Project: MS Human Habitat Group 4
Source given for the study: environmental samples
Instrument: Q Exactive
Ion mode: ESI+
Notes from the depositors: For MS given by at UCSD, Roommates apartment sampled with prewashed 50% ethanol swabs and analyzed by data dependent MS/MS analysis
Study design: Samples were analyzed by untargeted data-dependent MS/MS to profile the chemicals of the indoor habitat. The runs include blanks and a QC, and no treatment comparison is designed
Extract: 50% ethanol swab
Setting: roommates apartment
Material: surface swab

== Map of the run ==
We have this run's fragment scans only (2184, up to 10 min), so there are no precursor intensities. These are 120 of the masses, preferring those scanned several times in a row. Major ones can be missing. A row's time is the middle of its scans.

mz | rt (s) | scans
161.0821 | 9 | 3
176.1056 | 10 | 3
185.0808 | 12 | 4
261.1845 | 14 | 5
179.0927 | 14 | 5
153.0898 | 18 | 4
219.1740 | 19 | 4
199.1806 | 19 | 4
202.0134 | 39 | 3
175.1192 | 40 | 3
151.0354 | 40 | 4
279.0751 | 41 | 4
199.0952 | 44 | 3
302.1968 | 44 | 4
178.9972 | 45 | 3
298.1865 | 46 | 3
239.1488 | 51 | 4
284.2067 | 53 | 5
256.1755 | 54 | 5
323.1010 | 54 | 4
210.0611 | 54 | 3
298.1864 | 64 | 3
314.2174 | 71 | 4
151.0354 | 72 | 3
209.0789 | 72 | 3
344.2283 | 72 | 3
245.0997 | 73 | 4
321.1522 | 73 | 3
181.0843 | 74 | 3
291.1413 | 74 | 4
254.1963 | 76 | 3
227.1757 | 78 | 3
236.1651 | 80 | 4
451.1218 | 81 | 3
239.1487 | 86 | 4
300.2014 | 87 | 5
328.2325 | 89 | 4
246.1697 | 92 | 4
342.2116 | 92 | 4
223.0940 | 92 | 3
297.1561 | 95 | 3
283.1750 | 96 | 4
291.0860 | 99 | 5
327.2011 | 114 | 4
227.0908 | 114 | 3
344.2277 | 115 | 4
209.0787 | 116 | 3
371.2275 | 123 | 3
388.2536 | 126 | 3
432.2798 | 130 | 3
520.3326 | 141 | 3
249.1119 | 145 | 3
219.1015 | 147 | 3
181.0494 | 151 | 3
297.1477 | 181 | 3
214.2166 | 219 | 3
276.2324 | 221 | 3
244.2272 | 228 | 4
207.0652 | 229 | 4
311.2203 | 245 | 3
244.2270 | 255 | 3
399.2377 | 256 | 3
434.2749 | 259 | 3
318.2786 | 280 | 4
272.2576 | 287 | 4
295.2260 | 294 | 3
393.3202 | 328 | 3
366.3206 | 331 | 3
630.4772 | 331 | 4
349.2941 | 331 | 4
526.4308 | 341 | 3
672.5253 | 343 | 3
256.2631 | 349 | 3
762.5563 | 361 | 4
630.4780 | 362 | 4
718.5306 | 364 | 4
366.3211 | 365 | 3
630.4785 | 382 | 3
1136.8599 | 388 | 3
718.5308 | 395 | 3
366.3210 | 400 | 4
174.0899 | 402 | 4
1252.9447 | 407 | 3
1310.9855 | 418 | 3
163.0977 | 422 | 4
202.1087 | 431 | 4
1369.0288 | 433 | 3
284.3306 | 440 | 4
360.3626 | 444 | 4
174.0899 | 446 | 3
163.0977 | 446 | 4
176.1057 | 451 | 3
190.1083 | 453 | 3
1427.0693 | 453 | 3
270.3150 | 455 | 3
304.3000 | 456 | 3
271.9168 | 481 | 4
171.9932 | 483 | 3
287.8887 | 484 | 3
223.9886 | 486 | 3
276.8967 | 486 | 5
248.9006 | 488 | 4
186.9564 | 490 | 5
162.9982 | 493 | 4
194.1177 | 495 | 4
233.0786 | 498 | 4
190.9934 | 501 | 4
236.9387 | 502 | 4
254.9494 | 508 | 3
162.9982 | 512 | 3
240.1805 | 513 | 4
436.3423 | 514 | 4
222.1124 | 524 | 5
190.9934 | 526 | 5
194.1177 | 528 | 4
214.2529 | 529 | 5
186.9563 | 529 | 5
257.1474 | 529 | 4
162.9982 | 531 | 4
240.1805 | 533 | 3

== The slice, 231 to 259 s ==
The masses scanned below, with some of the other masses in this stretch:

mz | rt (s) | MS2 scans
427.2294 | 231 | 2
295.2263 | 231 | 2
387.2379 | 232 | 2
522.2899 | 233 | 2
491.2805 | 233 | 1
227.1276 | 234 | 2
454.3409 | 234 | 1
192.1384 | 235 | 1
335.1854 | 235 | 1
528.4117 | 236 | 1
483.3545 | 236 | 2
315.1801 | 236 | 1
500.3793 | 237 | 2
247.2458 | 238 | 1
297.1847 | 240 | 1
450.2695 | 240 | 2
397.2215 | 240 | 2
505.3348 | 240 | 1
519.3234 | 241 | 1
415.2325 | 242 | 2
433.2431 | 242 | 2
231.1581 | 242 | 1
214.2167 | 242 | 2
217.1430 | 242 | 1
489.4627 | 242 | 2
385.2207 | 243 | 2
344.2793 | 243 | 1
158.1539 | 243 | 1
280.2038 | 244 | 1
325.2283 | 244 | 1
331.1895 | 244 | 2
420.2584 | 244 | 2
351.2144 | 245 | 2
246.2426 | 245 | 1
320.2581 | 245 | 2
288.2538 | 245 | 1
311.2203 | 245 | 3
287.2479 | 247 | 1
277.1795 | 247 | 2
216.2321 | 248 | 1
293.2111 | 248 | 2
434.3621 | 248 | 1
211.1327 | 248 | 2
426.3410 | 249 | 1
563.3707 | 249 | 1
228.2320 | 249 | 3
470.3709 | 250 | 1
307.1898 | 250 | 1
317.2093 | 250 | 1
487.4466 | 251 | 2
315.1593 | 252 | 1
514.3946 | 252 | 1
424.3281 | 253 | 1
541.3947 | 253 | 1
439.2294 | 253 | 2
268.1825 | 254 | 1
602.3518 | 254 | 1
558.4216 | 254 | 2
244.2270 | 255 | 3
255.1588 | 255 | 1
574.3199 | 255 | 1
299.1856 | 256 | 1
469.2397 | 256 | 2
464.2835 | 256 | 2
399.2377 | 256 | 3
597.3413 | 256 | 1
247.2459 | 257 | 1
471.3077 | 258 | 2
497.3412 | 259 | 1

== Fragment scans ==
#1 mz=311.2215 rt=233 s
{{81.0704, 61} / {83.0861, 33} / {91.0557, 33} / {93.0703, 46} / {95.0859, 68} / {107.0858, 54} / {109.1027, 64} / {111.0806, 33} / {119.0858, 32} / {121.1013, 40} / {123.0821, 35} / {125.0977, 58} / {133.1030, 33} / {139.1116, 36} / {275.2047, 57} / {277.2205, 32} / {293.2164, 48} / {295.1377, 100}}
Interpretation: Composition C18H31O4+; not identified further.

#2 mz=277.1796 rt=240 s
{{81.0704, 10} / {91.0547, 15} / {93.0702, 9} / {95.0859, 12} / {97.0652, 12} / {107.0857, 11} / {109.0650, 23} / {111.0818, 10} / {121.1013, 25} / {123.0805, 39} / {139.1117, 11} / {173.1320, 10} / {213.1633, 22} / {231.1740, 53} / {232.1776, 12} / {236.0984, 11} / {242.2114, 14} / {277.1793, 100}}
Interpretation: Composition C17H25O3+; not identified further.
Chance of each structure for C17H24O3 [M+H]+: 13-Keto-8(14)-Podocarpen-18-oic acid, CC1(C(=O)O)CCCC2(C)C3CCC(=O)C=C3CCC12: 44% | something else: 56%
Peaks: 81.0704 C6H9+ | 91.0547 C7H7+ | 93.0702 C7H9+ | 95.0859 C7H11+ | 97.0652 C6H9O+ | 107.0857 C8H11+ | 109.0650 C7H9O+ | 121.1013 C9H13+ | 123.0805 C8H11O+ | 139.1117 C9H15O+ | 173.1320 C13H17+ | 213.1633 C16H21+ | 231.1740 C16H23O+ | 277.1793 C17H25O3+ (precursor)

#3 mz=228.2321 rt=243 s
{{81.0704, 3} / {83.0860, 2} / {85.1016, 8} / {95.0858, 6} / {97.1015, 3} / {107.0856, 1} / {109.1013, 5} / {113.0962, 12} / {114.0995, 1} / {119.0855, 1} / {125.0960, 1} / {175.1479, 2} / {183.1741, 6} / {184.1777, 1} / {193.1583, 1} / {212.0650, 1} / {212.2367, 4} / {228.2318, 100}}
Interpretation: Composition C14H30NO+; not identified further.
Peaks: 81.0704 C6H9+ | 83.0860 C6H11+ | 85.1016 C6H13+ | 95.0858 C7H11+ | 97.1015 C7H13+ | 107.0856 C8H11+ | 109.1013 C8H13+ | 113.0962 C7H13O+ | 125.0960 C8H13O+ | 183.1741 C12H23O+ | 228.2318 C14H30NO+ (precursor)

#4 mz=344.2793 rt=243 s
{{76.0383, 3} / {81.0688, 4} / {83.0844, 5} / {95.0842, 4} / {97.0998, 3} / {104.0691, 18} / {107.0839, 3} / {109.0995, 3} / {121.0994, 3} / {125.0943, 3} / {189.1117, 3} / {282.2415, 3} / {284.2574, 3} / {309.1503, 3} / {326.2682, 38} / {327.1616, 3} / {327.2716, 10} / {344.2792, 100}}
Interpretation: Composition C19H38NO4+; not identified further.

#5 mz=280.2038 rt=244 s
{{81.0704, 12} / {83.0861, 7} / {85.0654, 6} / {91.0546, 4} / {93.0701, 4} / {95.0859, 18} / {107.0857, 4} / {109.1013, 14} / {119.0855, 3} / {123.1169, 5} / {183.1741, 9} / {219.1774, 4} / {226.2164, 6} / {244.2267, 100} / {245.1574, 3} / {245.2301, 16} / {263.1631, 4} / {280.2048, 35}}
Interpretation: Neutral losses: HCl to 244.2267. Fragments with one fitting formula: 123.1169 C9H15+, 109.1013 C8H13+, 95.0859 C7H11+, 85.0654 C5H9O+, 83.0861 C6H11+, 81.0704 C6H9+.

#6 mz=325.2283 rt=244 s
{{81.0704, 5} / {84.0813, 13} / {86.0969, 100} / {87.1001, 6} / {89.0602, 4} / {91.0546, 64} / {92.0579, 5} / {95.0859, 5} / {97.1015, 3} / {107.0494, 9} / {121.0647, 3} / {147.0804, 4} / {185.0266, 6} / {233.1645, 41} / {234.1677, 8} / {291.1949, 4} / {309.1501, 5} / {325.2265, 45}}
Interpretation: [M]+ of C21H29N2O; probably Denatonium, CC[N+](CC)(CC(=O)Nc1c(C)cccc1C)Cc1ccccc1 or a near isomer.
Chance of each structure for C21H29N2O [M]+: Denatonium, CC[N+](CC)(CC(=O)Nc1c(C)cccc1C)Cc1ccccc1: 40% | something else: 60%
Peaks: 81.0704 C6H9+ | 84.0813 C5H10N+ | 86.0969 C5H12N+ | 91.0546 C7H7+ | 95.0859 C7H11+ | 107.0494 C7H7O+ | 147.0804 C10H11O+ | 233.1645 C14H21N2O+ | 325.2265 C21H29N2O+ (precursor)

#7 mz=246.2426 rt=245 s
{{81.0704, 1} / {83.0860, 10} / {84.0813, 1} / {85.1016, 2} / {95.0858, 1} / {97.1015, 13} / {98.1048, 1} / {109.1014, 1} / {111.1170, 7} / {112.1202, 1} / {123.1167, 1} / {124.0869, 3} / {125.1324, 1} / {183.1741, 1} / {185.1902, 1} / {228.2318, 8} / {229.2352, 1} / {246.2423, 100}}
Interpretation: Composition C14H32NO2+; not identified further.
Peaks: 81.0704 C6H9+ | 83.0860 C6H11+ | 84.0813 C5H10N+ | 85.1016 C6H13+ | 95.0858 C7H11+ | 97.1015 C7H13+ | 109.1014 C8H13+ | 111.1170 C8H15+ | 123.1167 C9H15+ | 125.1324 C9H17+ | 183.1741 C12H23O+ | 185.1902 C12H25O+ | 228.2318 C14H30NO+ | 246.2423 C14H32NO2+ (precursor)

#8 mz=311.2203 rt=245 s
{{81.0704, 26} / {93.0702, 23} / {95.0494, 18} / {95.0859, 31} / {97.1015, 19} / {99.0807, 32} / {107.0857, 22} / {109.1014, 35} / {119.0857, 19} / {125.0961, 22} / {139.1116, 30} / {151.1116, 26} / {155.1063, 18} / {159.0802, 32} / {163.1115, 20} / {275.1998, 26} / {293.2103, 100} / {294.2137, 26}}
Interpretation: Composition C18H31O4+; not identified further.
Peaks: 81.0704 C6H9+ | 93.0702 C7H9+ | 95.0494 C6H7O+ | 95.0859 C7H11+ | 97.1015 C7H13+ | 99.0807 C6H11O+ | 107.0857 C8H11+ | 109.1014 C8H13+ | 119.0857 C9H11+ | 125.0961 C8H13O+ | 139.1116 C9H15O+ | 151.1116 C10H15O+ | 155.1063 C9H15O2+ | 159.0802 C11H11O+ | 163.1115 C11H15O+ | 275.1998 C18H27O2+ | 293.2103 C18H29O3+

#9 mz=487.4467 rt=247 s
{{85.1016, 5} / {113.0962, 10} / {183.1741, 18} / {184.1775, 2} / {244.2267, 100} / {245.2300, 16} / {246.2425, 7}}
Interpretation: Composition C28H59N2O4+; not identified further.
Peaks: 85.1016 C6H13+ | 113.0962 C7H13O+ | 183.1741 C12H23O+ | 244.2267 C14H30NO2+ | 246.2425 C14H32NO2+

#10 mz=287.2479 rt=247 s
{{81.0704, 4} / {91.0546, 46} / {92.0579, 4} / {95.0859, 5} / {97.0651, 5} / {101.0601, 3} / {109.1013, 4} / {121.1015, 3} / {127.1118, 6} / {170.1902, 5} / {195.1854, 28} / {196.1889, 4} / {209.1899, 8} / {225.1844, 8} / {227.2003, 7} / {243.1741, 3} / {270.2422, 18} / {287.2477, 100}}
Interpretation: Tentative composition C19H31N2+.
Peaks: 81.0704 C6H9+ | 91.0546 C7H7+ | 95.0859 C7H11+ | 109.1013 C8H13+ | 121.1015 C9H13+ | 170.1902 C11H24N+ | 195.1854 C12H23N2+ | 287.2477 C19H31N2+ (precursor)

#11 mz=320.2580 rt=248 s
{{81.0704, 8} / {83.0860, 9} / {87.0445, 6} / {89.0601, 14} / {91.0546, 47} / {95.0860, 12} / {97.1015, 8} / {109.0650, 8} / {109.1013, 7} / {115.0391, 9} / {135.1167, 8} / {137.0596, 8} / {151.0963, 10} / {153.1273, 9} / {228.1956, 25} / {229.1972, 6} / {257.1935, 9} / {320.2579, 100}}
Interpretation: C20H34NO2+; most likely C20H34NO2 as [M]+. No structure assigned.
Chance of each structure for C20H34NO2 [M]+: C[N+](C)(CCCCCCCCCCC(=O)O)Cc1ccccc1 (in silico): 24% | something else: 76%
Peaks: 81.0704 C6H9+ | 83.0860 C6H11+ | 87.0445 C4H7O2+ | 91.0546 C7H7+ | 95.0860 C7H11+ | 97.1015 C7H13+ | 109.0650 C7H9O+ | 109.1013 C8H13+ | 135.1167 C10H15+ | 137.0596 C8H9O2+ | 153.1273 C10H17O+ | 228.1956 C13H26NO2+ | 320.2579 C20H34NO2+ (precursor)

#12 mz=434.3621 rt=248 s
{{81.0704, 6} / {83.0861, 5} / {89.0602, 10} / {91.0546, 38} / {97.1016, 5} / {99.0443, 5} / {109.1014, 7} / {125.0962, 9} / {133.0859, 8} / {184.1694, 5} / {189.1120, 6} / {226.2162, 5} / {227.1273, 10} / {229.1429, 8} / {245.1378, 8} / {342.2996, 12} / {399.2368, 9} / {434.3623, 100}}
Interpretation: Tentative composition C27H48NO3+.
Chance of each structure for C27H44O3 [M+NH4]+: Tacalcitol, C=C1C(=CC=C2CCCC3(C)C2CCC3C(C)CCC(O)C(C)C)CC(O)CC1O: 20% | something else: 80%
Peaks: 81.0704 C6H9+ | 83.0861 C6H11+ | 91.0546 C7H7+ | 97.1016 C7H13+ | 99.0443 C5H7O2+ | 109.1014 C8H13+ | 125.0962 C8H13O+ | 184.1694 C11H22NO+ | 226.2162 C14H28NO+ | 342.2996 C20H40NO3+ | 434.3623 C27H48NO3+ (precursor)

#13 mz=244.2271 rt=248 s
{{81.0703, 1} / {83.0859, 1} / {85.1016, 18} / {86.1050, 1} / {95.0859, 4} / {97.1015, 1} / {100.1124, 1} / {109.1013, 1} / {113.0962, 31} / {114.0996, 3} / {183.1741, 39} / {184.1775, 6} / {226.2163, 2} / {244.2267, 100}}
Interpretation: Composition C14H30NO2+; not identified further.
Peaks: 85.1016 C6H13+ | 95.0859 C7H11+ | 113.0962 C7H13O+ | 183.1741 C12H23O+ | 226.2163 C14H28NO+ | 244.2267 C14H30NO2+ (precursor)

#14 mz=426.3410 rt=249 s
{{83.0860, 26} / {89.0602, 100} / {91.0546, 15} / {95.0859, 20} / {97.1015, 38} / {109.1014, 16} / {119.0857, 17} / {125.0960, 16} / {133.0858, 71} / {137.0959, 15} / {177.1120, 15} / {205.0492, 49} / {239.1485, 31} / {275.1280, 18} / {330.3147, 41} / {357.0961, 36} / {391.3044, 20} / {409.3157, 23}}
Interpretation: Neutral losses: NH3 to 409.3157, H2O + NH3 to 391.3044. Fragments with one fitting formula: 119.0857 C9H11+, 109.1014 C8H13+, 97.1015 C7H13+, 95.0859 C7H11+, 91.0546 C7H7+, 89.0602 C4H9O2+, 83.0860 C6H11+. Often a marker: 89.0602 (polyethylene glycol unit); isomers are possible.

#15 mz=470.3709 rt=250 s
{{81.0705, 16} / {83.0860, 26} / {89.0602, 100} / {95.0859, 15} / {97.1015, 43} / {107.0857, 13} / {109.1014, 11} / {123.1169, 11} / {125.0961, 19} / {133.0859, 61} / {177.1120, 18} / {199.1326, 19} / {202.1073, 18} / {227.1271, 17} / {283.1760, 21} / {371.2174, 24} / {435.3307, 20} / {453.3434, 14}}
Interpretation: C23H52NO8+; most likely C23H48O8 as [M+NH4]+. No structure assigned.
Chance of each structure for C23H48O8 [M+NH4]+: CCCCCCCCCC(O)COCCOCCOCCOCCOCCOCCO: 26% | OCCCCCCCCCCCOCCOCCOCCOCCOCCOCCO (in silico): 9% | something else: 65%
Peaks: 81.0705 C6H9+ | 83.0860 C6H11+ | 89.0602 C4H9O2+ | 95.0859 C7H11+ | 97.1015 C7H13+ | 107.0857 C8H11+ | 109.1014 C8H13+ | 123.1169 C9H15+ | 125.0961 C8H13O+ | 177.1120 C8H17O4+ | 199.1326 C11H19O3+ | 202.1073 C9H16NO4+ | 227.1271 C12H19O4+ | 283.1760 C12H27O7+ | 435.3307 C23H47O7+ | 453.3434 C23H49O8+

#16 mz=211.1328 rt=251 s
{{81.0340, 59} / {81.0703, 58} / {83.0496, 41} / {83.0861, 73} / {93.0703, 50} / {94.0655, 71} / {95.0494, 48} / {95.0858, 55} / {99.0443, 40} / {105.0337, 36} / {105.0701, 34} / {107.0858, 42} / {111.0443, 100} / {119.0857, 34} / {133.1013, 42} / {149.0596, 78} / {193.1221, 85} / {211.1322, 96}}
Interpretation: Composition C12H19O3+; not identified further.
Peaks: 81.0340 C5H5O+ | 81.0703 C6H9+ | 83.0496 C5H7O+ | 83.0861 C6H11+ | 93.0703 C7H9+ | 95.0494 C6H7O+ | 95.0858 C7H11+ | 99.0443 C5H7O2+ | 105.0337 C7H5O+ | 105.0701 C8H9+ | 107.0858 C8H11+ | 111.0443 C6H7O2+ | 119.0857 C9H11+ | 149.0596 C9H9O2+ | 193.1221 C12H17O2+ | 211.1322 C12H19O3+ (precursor)

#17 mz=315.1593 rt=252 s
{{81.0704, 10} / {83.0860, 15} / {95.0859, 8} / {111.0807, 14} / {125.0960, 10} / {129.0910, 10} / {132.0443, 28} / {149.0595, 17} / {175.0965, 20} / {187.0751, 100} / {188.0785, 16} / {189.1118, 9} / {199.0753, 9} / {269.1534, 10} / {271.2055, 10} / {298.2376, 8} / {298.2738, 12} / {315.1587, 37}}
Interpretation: C19H23O4+; most likely C19H22O4 as [M+H]+. No structure assigned.
Chance of each structure for C19H22O4 [M+H]+: CC(=O)c1ccc2c(c1)C(=O)CC1C(C)(C(=O)O)CCCC21C: 26% | something else: 74%
Peaks: 81.0704 C6H9+ | 83.0860 C6H11+ | 95.0859 C7H11+ | 111.0807 C7H11O+ | 125.0960 C8H13O+ | 129.0910 C7H13O2+ | 149.0595 C9H9O2+ | 175.0965 C8H15O4+ | 187.0751 C12H11O2+ | 189.1118 C9H17O4+ | 199.0753 C13H11O2+ | 269.1534 C18H21O2+ | 315.1587 C19H23O4+ (precursor)

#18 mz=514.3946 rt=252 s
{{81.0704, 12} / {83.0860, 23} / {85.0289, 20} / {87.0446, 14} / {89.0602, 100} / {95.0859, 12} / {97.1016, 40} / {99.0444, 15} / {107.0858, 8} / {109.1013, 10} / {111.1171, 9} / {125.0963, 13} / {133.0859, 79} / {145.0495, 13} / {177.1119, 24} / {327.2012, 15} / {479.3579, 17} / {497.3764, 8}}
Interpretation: C25H56NO9+; most likely C25H52O9 as [M+NH4]+. No structure assigned.
Chance of each structure for C25H52O9 [M+NH4]+: CCCCCCCCCC(O)COCCOCCOCCOCCOCCOCCOCCO: 19% | OCCCCCCCCCCCOCCOCCOCCOCCOCCOCCOCCO (in silico): 15% | something else: 66%
Peaks: 81.0704 C6H9+ | 83.0860 C6H11+ | 85.0289 C4H5O2+ | 87.0446 C4H7O2+ | 89.0602 C4H9O2+ | 95.0859 C7H11+ | 97.1016 C7H13+ | 99.0444 C5H7O2+ | 107.0858 C8H11+ | 109.1013 C8H13+ | 111.1171 C8H15+ | 125.0963 C8H13O+ | 145.0495 C6H9O4+ | 177.1119 C8H17O4+ | 327.2012 C14H31O8+ | 479.3579 C25H51O8+

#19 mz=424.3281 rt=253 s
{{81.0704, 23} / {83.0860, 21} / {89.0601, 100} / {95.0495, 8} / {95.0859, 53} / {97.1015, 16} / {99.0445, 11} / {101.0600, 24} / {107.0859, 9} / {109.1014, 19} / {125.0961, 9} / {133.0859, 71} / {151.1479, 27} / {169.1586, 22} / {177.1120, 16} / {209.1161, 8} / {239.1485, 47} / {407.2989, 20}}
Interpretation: C21H46NO7+; most likely C21H42O7 as [M+NH4]+. No structure assigned.
Peaks: 81.0704 C6H9+ | 83.0860 C6H11+ | 89.0601 C4H9O2+ | 95.0495 C6H7O+ | 95.0859 C7H11+ | 97.1015 C7H13+ | 99.0445 C5H7O2+ | 101.0600 C5H9O2+ | 107.0859 C8H11+ | 109.1014 C8H13+ | 125.0961 C8H13O+ | 151.1479 C11H19+ | 169.1586 C11H21O+ | 177.1120 C8H17O4+ | 209.1161 C12H17O3+ | 239.1485 C10H23O6+ | 407.2989 C21H43O7+

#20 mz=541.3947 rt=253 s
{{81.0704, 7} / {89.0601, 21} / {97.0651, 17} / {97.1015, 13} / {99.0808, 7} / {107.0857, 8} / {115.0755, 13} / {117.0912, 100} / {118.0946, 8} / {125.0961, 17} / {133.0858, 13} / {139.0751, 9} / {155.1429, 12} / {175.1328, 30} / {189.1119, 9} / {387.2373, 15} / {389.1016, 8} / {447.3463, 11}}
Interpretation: Tentatively PPG (9), CC(O)COC(C)COC(C)COC(C)COC(C)COC(C)COC(C)COC(C)COC(C)CO or a related isomer (C27H56O10, [M+H]+).
Chance of each structure for C27H56O10 [M+H]+: PPG (9), CC(O)COC(C)COC(C)COC(C)COC(C)COC(C)COC(C)COC(C)COC(C)CO: 33% | something else: 67%
Peaks: 81.0704 C6H9+ | 89.0601 C4H9O2+ | 97.0651 C6H9O+ | 97.1015 C7H13+ | 99.0808 C6H11O+ | 107.0857 C8H11+ | 115.0755 C6H11O2+ | 117.0912 C6H13O2+ | 125.0961 C8H13O+ | 139.0751 C8H11O2+ | 155.1429 C10H19O+ | 175.1328 C9H19O3+ | 189.1119 C9H17O4+

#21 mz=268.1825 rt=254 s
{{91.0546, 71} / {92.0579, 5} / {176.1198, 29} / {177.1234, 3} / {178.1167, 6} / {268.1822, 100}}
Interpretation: C16H27ClN+; most likely C16H27ClN as [M]+. No structure assigned. Class: Benzene and substituted derivatives.
Chance of each structure: C[N+](C)(CCCCCCCCl)Cc1ccccc1 as [M]+ (in silico): 15% | N-benzyl-N-(2-chloroethyl)heptan-1-amine, CCCCCCCN(CCCl)Cc1ccccc1 as [M+H]+: 8% | something else: 77%
Peaks: 91.0546 C7H7+ | 176.1198 C9H19ClN+ | 268.1822 C16H27ClN+ (precursor)

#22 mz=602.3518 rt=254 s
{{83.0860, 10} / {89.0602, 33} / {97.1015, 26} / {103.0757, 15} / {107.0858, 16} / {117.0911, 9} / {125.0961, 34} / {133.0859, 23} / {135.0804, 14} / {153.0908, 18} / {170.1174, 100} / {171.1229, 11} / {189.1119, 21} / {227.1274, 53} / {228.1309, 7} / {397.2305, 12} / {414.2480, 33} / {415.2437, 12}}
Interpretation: Tentative composition C30H52NO11+.
Peaks: 83.0860 C6H11+ | 89.0602 C4H9O2+ | 97.1015 C7H13+ | 103.0757 C5H11O2+ | 107.0858 C8H11+ | 117.0911 C6H13O2+ | 125.0961 C8H13O+ | 135.0804 C9H11O+ | 153.0908 C9H13O2+ | 170.1174 C9H16NO2+ | 189.1119 C9H17O4+ | 227.1274 C12H19O4+ | 414.2480 C21H36NO7+

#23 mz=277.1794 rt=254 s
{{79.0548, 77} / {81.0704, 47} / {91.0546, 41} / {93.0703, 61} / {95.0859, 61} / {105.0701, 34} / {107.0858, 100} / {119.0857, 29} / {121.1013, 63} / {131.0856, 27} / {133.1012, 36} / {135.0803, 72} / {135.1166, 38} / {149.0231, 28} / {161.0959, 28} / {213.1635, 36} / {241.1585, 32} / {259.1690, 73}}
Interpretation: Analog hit: 8-[3-oxo-2-[(E)-pent-2-enyl]cyclopenten-1-yl]octanoic acid | CCC=CCC1=C(CCCCCCCC(=O)O)CCC1=O | [M+H]+ | delta -16.0313 | -CH4. (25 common, 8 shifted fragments) Formula C17H24O3, [M+H]+. Treat the relationship as a lead only.
Peaks: 79.0548 C6H7+ | 81.0704 C6H9+ | 91.0546 C7H7+ | 93.0703 C7H9+ | 95.0859 C7H11+ | 105.0701 C8H9+ | 107.0858 C8H11+ | 119.0857 C9H11+ | 121.1013 C9H13+ | 131.0856 C10H11+ | 135.0803 C9H11O+ | 135.1166 C10H15+ | 161.0959 C11H13O+ | 241.1585 C17H21O+ | 259.1690 C17H23O2+

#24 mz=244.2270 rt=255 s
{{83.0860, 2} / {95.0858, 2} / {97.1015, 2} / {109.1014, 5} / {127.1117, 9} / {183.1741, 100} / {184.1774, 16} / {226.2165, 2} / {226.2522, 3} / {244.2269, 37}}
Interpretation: Composition C14H30NO2+; not identified further.
Peaks: 109.1014 C8H13+ | 127.1117 C8H15O+ | 183.1741 C12H23O+ | 244.2269 C14H30NO2+ (precursor)

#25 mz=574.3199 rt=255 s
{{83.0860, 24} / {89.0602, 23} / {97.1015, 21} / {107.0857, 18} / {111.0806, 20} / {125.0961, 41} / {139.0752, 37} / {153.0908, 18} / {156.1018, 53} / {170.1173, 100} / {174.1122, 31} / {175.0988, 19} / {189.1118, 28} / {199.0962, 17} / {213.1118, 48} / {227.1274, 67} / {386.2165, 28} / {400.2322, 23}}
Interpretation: C28H48NO11+; most likely C28H47NO11 as [M+H]+. No structure assigned.
Peaks: 83.0860 C6H11+ | 89.0602 C4H9O2+ | 97.1015 C7H13+ | 107.0857 C8H11+ | 111.0806 C7H11O+ | 125.0961 C8H13O+ | 139.0752 C8H11O2+ | 153.0908 C9H13O2+ | 156.1018 C8H14NO2+ | 170.1173 C9H16NO2+ | 174.1122 C8H16NO3+ | 175.0988 C11H13NO+• | 189.1118 C9H17O4+ | 199.0962 C10H15O4+ | 213.1118 C11H17O4+ | 227.1274 C12H19O4+ | 386.2165 C19H32NO7+ | 400.2322 C20H34NO7+

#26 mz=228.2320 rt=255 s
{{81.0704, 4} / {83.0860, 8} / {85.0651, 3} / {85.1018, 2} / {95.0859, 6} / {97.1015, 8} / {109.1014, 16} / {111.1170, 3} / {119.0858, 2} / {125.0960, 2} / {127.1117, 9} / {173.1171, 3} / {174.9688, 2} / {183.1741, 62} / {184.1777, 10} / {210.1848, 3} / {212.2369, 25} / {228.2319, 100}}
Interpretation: Composition C14H30NO+; not identified further.
Peaks: 81.0704 C6H9+ | 83.0860 C6H11+ | 85.0651 C5H9O+ | 95.0859 C7H11+ | 97.1015 C7H13+ | 109.1014 C8H13+ | 111.1170 C8H15+ | 127.1117 C8H15O+ | 183.1741 C12H23O+ | 228.2319 C14H30NO+ (precursor)

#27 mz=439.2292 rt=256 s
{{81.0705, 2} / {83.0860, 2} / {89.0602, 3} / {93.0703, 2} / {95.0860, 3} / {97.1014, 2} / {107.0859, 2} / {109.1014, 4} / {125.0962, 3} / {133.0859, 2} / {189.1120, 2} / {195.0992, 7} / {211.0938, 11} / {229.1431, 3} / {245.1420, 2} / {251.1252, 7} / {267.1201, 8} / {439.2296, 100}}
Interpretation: C21H36NaO8+; most likely C21H36O8 as [M+Na]+. No structure assigned.
Peaks: 81.0705 C6H9+ | 83.0860 C6H11+ | 89.0602 C4H9O2+ | 93.0703 C7H9+ | 95.0860 C7H11+ | 97.1014 C7H13+ | 107.0859 C8H11+ | 109.1014 C8H13+ | 125.0962 C8H13O+ | 189.1120 C9H17O4+ | 195.0992 C9H16NaO3+ | 211.0938 C9H16NaO4+ | 229.1431 C12H21O4+ | 251.1252 C12H20NaO4+ | 267.1201 C12H20NaO5+ | 439.2296 C21H36NaO8+ (precursor)

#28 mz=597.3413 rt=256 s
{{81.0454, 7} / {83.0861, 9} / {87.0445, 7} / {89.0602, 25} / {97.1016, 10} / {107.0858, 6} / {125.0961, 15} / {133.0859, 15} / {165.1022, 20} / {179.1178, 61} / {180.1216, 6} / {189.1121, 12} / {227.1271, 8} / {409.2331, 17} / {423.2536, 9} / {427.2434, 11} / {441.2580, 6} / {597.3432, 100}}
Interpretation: Fragments with one fitting formula: 125.0961 C8H13O+, 107.0858 C8H11+, 97.1016 C7H13+, 89.0602 C4H9O2+, 87.0445 C4H7O2+, 83.0861 C6H11+, 81.0454 C4H5N2+. Often a marker: 89.0602 (polyethylene glycol unit); isomers are possible.

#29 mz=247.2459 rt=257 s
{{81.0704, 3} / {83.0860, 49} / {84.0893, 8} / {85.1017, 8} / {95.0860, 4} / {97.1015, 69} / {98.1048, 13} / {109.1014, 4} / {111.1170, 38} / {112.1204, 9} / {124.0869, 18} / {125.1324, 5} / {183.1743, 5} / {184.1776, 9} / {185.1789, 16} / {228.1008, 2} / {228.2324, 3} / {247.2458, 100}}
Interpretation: Unknown.

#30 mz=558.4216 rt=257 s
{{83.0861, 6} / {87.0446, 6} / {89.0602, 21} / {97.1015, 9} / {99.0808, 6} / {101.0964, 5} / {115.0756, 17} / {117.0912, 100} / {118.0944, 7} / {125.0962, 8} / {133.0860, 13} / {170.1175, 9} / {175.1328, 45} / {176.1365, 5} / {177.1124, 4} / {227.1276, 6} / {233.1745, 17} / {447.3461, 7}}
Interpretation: Comes out with scan 20, and the two masses fit one molecule, C27H56O10, as [M+H]+ there and [M+NH4]+ here. Tentatively PPG (9), CC(O)COC(C)COC(C)COC(C)COC(C)COC(C)COC(C)COC(C)COC(C)CO or a related isomer (C27H56O10, [M+NH4]+).
Chance of each structure for C27H56O10 [M+NH4]+: PPG (9), CC(O)COC(C)COC(C)COC(C)COC(C)COC(C)COC(C)COC(C)COC(C)CO: 35% | something else: 65%
Peaks: 83.0861 C6H11+ | 87.0446 C4H7O2+ | 89.0602 C4H9O2+ | 97.1015 C7H13+ | 99.0808 C6H11O+ | 101.0964 C6H13O+ | 115.0756 C6H11O2+ | 117.0912 C6H13O2+ | 125.0962 C8H13O+ | 170.1175 C9H16NO2+ | 175.1328 C9H19O3+ | 177.1124 C8H17O4+ | 227.1276 C12H19O4+ | 233.1745 C12H25O4+

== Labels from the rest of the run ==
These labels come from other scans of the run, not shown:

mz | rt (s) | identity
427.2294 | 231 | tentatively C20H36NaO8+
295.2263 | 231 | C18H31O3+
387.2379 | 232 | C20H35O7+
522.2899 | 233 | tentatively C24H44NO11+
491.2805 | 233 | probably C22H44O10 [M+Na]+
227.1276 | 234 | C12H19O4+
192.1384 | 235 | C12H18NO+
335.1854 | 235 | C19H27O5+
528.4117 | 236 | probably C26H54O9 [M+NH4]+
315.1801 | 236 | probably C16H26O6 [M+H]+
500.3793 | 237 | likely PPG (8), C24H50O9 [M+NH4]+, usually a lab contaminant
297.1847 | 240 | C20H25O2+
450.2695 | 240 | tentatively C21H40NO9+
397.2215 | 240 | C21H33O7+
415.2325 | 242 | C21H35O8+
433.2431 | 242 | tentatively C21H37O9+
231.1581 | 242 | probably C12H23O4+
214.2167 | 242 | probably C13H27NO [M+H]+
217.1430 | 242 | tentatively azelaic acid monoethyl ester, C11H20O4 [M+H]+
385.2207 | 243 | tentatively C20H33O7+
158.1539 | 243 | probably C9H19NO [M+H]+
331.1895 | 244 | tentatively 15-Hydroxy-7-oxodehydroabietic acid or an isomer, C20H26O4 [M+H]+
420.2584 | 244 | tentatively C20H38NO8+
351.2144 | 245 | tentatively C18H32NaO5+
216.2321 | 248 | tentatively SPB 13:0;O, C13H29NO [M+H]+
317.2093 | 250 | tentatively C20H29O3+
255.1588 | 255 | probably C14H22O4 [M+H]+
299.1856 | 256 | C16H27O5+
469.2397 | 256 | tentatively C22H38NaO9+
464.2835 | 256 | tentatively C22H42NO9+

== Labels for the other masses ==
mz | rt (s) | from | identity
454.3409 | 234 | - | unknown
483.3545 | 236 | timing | probably [M+H]+ of the molecule that gives 500.3793 (likely PPG (8)), usually a lab contaminant
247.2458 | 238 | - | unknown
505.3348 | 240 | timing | probably [M+Na]+ of the molecule that gives 500.3793 (likely PPG (8)), usually a lab contaminant
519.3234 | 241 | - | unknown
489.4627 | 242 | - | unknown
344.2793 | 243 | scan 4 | probably C19H38NO4+
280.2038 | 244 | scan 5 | unknown
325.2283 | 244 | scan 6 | likely Denatonium or an isomer, C21H29N2O [M]+, usually a lab contaminant
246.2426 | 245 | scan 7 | C14H32NO2+
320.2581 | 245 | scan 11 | probably C20H34NO2 [M]+
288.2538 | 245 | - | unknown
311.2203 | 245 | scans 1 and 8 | probably C18H31O4+
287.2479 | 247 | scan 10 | tentatively C19H31N2+
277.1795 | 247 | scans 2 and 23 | probably C17H24O3 [M+H]+
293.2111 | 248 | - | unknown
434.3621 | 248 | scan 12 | tentatively C27H48NO3+
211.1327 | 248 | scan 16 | C12H19O3+
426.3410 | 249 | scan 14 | unknown
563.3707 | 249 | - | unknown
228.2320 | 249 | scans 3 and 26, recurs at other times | C14H30NO+ (perhaps background, or a peak's tail)
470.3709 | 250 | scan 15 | probably C23H48O8 [M+NH4]+
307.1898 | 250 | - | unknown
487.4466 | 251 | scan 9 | C28H59N2O4+
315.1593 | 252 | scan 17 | probably C19H22O4 [M+H]+
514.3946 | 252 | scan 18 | probably C25H52O9 [M+NH4]+
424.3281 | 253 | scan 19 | probably C21H42O7 [M+NH4]+
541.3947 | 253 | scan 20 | tentatively PPG (9) or an isomer, C27H56O10 [M+H]+, usually a lab contaminant
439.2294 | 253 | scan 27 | probably C21H36O8 [M+Na]+
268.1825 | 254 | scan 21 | probably C16H27ClN [M]+
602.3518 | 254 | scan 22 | tentatively C30H52NO11+
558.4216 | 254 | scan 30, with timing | probably [M+NH4]+ of the molecule that gives 541.3947 (tentatively PPG (9) or an isomer), usually a lab contaminant
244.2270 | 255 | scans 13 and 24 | C14H30NO2+
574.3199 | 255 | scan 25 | probably C28H47NO11 [M+H]+
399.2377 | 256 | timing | probably [M+H-H2O]+ of the molecule that gives 439.2294 (C21H36O8)
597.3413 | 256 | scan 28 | unknown
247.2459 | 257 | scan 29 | unknown
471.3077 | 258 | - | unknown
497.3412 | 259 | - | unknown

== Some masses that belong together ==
- At 237 s, 3 masses probably come from one molecule, likely PPG (8) (C24H50O9), usually a lab contaminant: 500.3793 [M+NH4]+, 483.3545 [M+H]+ and 505.3348 [M+Na]+.
- At 253 s, 2 masses probably come from one molecule, tentatively PPG (9) or an isomer (C27H56O10), usually a lab contaminant: 541.3947 [M+H]+ and 558.4216 [M+NH4]+.
- At 253 s, 2 masses probably come from one molecule, C21H36O8: 439.2294 [M+Na]+ and 399.2377 [M+H-H2O]+.